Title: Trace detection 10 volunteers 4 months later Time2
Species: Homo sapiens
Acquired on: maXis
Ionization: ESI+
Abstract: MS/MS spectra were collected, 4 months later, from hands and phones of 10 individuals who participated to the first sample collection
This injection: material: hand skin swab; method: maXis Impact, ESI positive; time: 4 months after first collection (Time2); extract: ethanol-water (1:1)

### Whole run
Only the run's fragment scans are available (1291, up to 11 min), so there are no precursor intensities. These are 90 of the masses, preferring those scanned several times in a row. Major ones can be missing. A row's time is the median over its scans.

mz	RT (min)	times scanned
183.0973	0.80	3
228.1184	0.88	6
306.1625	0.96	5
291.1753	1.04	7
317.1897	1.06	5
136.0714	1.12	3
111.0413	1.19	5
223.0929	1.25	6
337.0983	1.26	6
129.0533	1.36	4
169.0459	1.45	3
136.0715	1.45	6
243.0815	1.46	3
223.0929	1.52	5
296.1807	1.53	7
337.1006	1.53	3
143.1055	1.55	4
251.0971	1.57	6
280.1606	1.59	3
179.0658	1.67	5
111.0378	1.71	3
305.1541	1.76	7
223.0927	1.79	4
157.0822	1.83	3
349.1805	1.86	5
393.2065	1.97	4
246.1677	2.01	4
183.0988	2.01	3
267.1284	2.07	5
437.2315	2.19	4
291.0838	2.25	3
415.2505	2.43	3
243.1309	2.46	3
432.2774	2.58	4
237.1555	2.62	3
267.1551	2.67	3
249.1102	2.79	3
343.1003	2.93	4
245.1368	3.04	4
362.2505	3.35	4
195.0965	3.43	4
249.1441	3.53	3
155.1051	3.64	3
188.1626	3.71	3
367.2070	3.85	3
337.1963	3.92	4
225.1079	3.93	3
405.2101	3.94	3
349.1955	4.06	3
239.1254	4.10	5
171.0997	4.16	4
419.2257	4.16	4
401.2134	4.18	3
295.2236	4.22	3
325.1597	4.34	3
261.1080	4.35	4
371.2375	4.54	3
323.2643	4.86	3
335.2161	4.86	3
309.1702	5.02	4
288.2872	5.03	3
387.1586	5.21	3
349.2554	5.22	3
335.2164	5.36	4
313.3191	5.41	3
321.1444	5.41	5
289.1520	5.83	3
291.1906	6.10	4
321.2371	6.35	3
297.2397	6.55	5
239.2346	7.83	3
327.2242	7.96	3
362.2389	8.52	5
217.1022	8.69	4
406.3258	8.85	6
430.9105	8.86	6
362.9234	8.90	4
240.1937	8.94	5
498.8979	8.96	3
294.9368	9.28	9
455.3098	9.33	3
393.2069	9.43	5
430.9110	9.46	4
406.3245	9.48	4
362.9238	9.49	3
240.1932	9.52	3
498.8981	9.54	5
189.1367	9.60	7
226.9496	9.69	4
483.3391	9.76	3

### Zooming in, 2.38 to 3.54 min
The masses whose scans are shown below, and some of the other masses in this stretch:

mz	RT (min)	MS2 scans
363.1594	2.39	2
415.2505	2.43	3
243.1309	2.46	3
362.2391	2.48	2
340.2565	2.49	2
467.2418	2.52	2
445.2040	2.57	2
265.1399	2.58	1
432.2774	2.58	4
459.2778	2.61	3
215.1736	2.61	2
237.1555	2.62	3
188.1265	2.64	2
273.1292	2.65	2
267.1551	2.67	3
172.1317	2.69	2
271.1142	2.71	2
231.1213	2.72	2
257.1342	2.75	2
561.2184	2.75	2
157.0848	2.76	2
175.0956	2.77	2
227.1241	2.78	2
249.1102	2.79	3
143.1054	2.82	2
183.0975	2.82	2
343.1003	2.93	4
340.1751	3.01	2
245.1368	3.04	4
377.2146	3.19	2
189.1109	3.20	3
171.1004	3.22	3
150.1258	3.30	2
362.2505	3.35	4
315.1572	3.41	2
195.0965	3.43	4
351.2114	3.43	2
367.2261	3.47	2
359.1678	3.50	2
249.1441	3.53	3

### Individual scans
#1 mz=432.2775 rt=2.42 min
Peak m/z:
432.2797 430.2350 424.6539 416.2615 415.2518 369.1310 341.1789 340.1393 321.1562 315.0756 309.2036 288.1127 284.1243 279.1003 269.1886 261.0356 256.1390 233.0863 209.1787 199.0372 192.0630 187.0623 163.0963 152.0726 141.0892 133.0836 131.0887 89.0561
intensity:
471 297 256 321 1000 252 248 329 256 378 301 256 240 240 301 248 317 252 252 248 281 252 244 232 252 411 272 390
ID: Ion formula C18H42NO10+; adduct and structure open. This scan alone may not settle the call. Much of the strong signal is not assigned to this ion.

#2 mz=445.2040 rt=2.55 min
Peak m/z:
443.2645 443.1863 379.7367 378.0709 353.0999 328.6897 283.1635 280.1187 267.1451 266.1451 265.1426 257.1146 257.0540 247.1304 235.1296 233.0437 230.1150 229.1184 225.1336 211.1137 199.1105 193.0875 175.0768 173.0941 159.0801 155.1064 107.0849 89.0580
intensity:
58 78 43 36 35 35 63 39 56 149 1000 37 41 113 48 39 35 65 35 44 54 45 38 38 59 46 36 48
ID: Likely dihydrophaseic acid 4-O-glucoside, CC(C=CC1(O)C2(C)COC1(C)CC(OC1OC(CO)C(O)C(O)C1O)C2)=CC(=O)O or a close isomer (C21H32O10, [M+H]+).
Assigned peaks: 265.1426 C15H21O4+; 247.1304 C15H19O3+; 211.1137 C15H15O+; 199.1105 C14H15O+; 193.0875 C11H13O3+; 159.0801 C11H11O+; 155.1064 C9H15O2+; 89.0580 C4H9O2+

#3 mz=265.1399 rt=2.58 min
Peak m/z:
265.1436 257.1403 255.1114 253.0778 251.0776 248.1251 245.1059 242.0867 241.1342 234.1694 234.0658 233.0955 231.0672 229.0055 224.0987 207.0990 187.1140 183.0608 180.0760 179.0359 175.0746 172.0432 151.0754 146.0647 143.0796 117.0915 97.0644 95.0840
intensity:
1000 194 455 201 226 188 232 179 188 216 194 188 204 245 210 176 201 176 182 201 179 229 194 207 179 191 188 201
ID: Best ion formula, uncertain: C15H21O4+. This scan alone may not settle the call. Much of the strong signal is not assigned to this ion.

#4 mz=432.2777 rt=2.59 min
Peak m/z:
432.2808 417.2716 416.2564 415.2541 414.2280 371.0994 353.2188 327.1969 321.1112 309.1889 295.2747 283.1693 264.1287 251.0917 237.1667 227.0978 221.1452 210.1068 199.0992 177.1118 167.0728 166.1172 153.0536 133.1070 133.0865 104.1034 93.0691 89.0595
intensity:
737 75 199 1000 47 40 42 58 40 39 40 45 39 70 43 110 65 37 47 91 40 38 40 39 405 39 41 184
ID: [M+NH4]+ of C18H38O10, probably Nonaethylene glycol, OCCOCCOCCOCCOCCOCCOCCOCCOCCO. Class: Organooxygen compounds.
Assigned peaks: 432.2808 C18H42NO10+ precursor; 415.2541 C18H39O10+; 353.2188 C16H33O8+ (*CCOCCOCCOCCOCCOCCOCCOCCO); 237.1667 C11H25O5+; 177.1118 C8H17O4+ (*CCOCCOCCOCCO); 153.0536 C8H9O3+; 133.0865 C6H13O3+ (*CCOCCOCCO); 93.0691 C7H9+; 89.0595 C4H9O2+ (*CCOCCO)
Possible structures for C18H38O10 [M+NH4]+ (probability): Nonaethylene glycol, OCCOCCOCCOCCOCCOCCOCCOCCOCCO: 0.82; not listed: 0.18

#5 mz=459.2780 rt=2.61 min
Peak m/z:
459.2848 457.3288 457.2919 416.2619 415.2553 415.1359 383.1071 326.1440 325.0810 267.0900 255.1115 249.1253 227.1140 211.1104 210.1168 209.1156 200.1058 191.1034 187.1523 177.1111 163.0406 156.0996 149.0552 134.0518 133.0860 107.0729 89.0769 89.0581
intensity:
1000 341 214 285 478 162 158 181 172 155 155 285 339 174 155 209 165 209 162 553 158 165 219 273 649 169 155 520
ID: Ion formula C20H43O11+; adduct and structure open. This scan alone may not settle the call.

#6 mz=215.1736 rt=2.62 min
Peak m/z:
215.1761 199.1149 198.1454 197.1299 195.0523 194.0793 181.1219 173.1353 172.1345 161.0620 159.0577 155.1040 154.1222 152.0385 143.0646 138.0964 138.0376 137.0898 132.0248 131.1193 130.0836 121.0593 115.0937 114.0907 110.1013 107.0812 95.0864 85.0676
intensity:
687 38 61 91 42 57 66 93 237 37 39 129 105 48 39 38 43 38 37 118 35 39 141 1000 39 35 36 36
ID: Best ion formula, uncertain: C11H23N2O2+.
Assigned peaks: 215.1761 C11H23N2O2+ precursor; 172.1345 C9H18NO2+; 154.1222 C9H16NO+; 131.1193 C6H15N2O+; 114.0907 C6H12NO+
Possible structures for C11H22N2O2 [M+H]+ (probability): 6-(pentanoylamino)hexanamide, CCCCC(=O)NCCCCCC(N)=O: 0.05; N-(4-acetamidobutyl)pentanamide, CCCCC(=O)NCCCCNC(C)=O (in silico): 0.05; not listed: 0.90

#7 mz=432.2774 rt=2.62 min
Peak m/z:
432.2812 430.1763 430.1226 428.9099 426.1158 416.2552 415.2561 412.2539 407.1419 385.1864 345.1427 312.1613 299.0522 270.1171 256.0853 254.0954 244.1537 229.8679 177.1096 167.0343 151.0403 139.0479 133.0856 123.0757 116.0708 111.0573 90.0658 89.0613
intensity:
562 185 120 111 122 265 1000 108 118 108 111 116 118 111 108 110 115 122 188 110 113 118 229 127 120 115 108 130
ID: Ion formula C18H42NO10+; adduct and structure open. This scan alone may not settle the call.

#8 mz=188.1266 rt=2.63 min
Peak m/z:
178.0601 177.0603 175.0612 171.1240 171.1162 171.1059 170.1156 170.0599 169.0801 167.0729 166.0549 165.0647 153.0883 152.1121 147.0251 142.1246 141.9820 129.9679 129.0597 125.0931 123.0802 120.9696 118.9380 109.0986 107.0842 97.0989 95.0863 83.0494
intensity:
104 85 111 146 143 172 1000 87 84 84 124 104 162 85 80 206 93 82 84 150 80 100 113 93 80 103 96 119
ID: Best ion formula, uncertain: C9H18NO3+.

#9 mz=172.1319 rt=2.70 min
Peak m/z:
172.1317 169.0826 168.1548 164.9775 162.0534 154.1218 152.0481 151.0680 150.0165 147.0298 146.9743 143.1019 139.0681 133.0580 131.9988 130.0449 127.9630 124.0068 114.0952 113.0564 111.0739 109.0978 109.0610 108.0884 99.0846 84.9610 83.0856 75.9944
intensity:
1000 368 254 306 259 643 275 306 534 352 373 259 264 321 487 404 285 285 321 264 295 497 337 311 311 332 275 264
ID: Best ion formula, uncertain: C9H18NO2+. Possibly formed in the source. Much of the strong signal is not assigned to this ion.

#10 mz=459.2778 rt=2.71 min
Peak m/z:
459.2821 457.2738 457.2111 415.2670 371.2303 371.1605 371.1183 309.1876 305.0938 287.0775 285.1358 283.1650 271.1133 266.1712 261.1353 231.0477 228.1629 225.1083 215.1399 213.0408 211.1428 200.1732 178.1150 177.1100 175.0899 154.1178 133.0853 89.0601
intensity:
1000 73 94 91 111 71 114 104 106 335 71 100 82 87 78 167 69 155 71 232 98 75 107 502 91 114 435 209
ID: Best ion formula, uncertain: C20H43O11+. This scan alone may not settle the call.

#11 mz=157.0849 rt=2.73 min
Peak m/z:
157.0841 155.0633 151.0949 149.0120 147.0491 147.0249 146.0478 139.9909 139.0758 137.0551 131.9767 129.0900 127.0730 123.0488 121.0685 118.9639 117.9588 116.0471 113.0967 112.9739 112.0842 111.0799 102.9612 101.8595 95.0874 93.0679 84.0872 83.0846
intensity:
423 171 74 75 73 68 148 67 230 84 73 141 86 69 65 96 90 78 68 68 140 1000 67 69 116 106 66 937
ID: Likely formula C8H12O3 ([M+H]+, ion C8H13O3+).
Assigned peaks: 157.0841 C8H13O3+ precursor; 139.0758 C8H11O2+; 129.0900 C7H13O2+; 113.0967 C7H13O+; 111.0799 C7H11O+; 93.0679 C7H9+; 83.0846 C6H11+
Possible structures for C8H12O3 [M+H]+ (probability): 3,3,5-trimethyloxane-2,6-dione, CC1CC(C)(C)C(=O)OC1=O: 0.10; not listed: 0.90

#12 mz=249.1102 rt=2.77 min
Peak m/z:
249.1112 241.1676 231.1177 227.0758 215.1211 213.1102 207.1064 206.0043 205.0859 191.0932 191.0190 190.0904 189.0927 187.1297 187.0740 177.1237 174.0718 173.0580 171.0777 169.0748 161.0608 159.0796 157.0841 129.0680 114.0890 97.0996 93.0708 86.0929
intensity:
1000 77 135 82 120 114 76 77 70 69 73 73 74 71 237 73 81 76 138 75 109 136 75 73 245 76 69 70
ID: Best ion formula, uncertain: C14H17O4+. This scan alone may not settle the call.

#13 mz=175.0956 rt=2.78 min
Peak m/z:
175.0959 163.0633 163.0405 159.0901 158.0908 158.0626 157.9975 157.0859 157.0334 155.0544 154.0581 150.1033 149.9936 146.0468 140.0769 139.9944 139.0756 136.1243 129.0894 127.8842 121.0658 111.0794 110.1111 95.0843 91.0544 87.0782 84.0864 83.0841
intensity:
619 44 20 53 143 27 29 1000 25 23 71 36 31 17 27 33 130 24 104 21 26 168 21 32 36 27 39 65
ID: [M+H]+ of C8H14O4; best candidate, uncertain: Suberic acid, O=C(O)CCCCCCC(=O)O.
Assigned peaks: 175.0959 C8H15O4+ precursor; 157.0859 C8H13O3+; 139.0756 C8H11O2+; 129.0894 C7H13O2+; 111.0794 C7H11O+; 83.0841 C6H11+
Possible structures for C8H14O4 [M+H]+ (probability): Suberic acid, O=C(O)CCCCCCC(=O)O: 0.58; not listed: 0.42

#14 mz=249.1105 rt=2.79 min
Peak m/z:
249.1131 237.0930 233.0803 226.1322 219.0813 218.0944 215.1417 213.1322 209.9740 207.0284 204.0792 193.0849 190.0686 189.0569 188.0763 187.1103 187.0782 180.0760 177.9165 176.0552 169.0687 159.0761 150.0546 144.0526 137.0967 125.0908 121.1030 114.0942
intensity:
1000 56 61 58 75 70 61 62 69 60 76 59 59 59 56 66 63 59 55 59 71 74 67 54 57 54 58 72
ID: Best ion formula, uncertain: C14H17O4+. This scan alone may not settle the call.

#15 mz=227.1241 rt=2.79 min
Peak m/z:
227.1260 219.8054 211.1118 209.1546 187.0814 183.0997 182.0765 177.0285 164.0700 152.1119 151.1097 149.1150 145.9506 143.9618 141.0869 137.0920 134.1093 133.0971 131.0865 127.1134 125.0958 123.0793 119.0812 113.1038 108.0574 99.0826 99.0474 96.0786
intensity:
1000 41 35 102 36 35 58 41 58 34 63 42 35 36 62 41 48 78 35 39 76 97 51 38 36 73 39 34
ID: Ion formula C10H20NaO4+; adduct and structure open. This ion alone may not settle the call.

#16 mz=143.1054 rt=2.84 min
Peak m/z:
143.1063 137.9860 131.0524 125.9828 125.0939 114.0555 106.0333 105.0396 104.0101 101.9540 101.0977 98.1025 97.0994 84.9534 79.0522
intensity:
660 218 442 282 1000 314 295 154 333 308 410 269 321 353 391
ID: Best ion formula, uncertain: C8H15O2+. This scan alone may not settle the call.

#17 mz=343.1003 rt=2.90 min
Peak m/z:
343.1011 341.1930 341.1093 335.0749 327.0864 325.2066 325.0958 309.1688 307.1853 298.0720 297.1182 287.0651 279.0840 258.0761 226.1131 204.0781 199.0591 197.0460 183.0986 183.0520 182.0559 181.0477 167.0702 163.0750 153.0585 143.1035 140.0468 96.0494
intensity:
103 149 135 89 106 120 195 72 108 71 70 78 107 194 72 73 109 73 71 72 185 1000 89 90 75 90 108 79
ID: Best ion formula, uncertain: C15H19O9+. This scan alone may not settle the call.
Assigned peaks: 343.1011 C15H19O9+ precursor; 279.0840 C14H15O6+; 199.0591 C9H11O5+; 197.0460 C9H9O5+; 181.0477 C9H9O4+; 167.0702 C9H11O3+; 163.0750 C10H11O2+

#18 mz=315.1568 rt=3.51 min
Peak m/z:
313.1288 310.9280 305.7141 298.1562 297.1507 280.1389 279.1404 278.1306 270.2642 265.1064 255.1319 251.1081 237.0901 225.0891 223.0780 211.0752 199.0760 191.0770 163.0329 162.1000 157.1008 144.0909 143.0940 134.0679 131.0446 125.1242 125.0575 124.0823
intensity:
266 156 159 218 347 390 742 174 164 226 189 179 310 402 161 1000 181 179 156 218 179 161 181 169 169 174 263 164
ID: Best ion formula, uncertain: C19H23O4+. Much of the strong signal is not assigned to this ion.

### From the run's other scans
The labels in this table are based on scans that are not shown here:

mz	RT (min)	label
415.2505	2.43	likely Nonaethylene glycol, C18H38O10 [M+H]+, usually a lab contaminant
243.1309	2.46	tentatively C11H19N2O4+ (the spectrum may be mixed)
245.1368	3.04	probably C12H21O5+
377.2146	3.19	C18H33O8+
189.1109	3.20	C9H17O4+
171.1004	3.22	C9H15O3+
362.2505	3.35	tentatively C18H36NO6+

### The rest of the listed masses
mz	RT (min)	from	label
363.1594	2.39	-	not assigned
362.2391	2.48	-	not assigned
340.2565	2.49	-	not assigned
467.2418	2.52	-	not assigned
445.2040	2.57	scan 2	likely dihydrophaseic acid 4-O-glucoside or an isomer, C21H32O10 [M+H]+
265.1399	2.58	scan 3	tentatively C15H21O4+ (the spectrum may be mixed)
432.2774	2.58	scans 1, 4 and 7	likely Nonaethylene glycol, C18H38O10 [M+NH4]+, usually a lab contaminant
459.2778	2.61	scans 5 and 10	probably C20H43O11+
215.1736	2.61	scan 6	tentatively C11H23N2O2+
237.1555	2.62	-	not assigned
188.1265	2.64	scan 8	tentatively C9H18NO3+
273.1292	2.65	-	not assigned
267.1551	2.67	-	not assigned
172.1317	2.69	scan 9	tentatively C9H18NO2+ (the spectrum may be mixed)
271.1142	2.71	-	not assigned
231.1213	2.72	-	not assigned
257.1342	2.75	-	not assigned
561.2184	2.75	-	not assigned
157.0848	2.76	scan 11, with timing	probably [M+H-H2O]+ of the molecule that gives 175.0956 (tentatively Suberic acid)
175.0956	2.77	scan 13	tentatively Suberic acid, C8H14O4 [M+H]+
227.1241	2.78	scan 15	probably C10H20NaO4+
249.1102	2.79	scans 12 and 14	tentatively C14H17O4+
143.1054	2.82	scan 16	tentatively C8H15O2+
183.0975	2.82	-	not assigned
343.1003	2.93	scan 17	tentatively C15H19O9+
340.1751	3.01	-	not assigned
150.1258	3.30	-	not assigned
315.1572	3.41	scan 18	tentatively C19H23O4+ (the spectrum may be mixed)
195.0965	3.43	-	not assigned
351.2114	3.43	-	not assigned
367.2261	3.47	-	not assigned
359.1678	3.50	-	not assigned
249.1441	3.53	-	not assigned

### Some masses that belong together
- At 2.77 min, 2 masses probably come from one molecule, tentatively Suberic acid (C8H14O4): 175.0956 [M+H]+ and 157.0848 [M+H-H2O]+.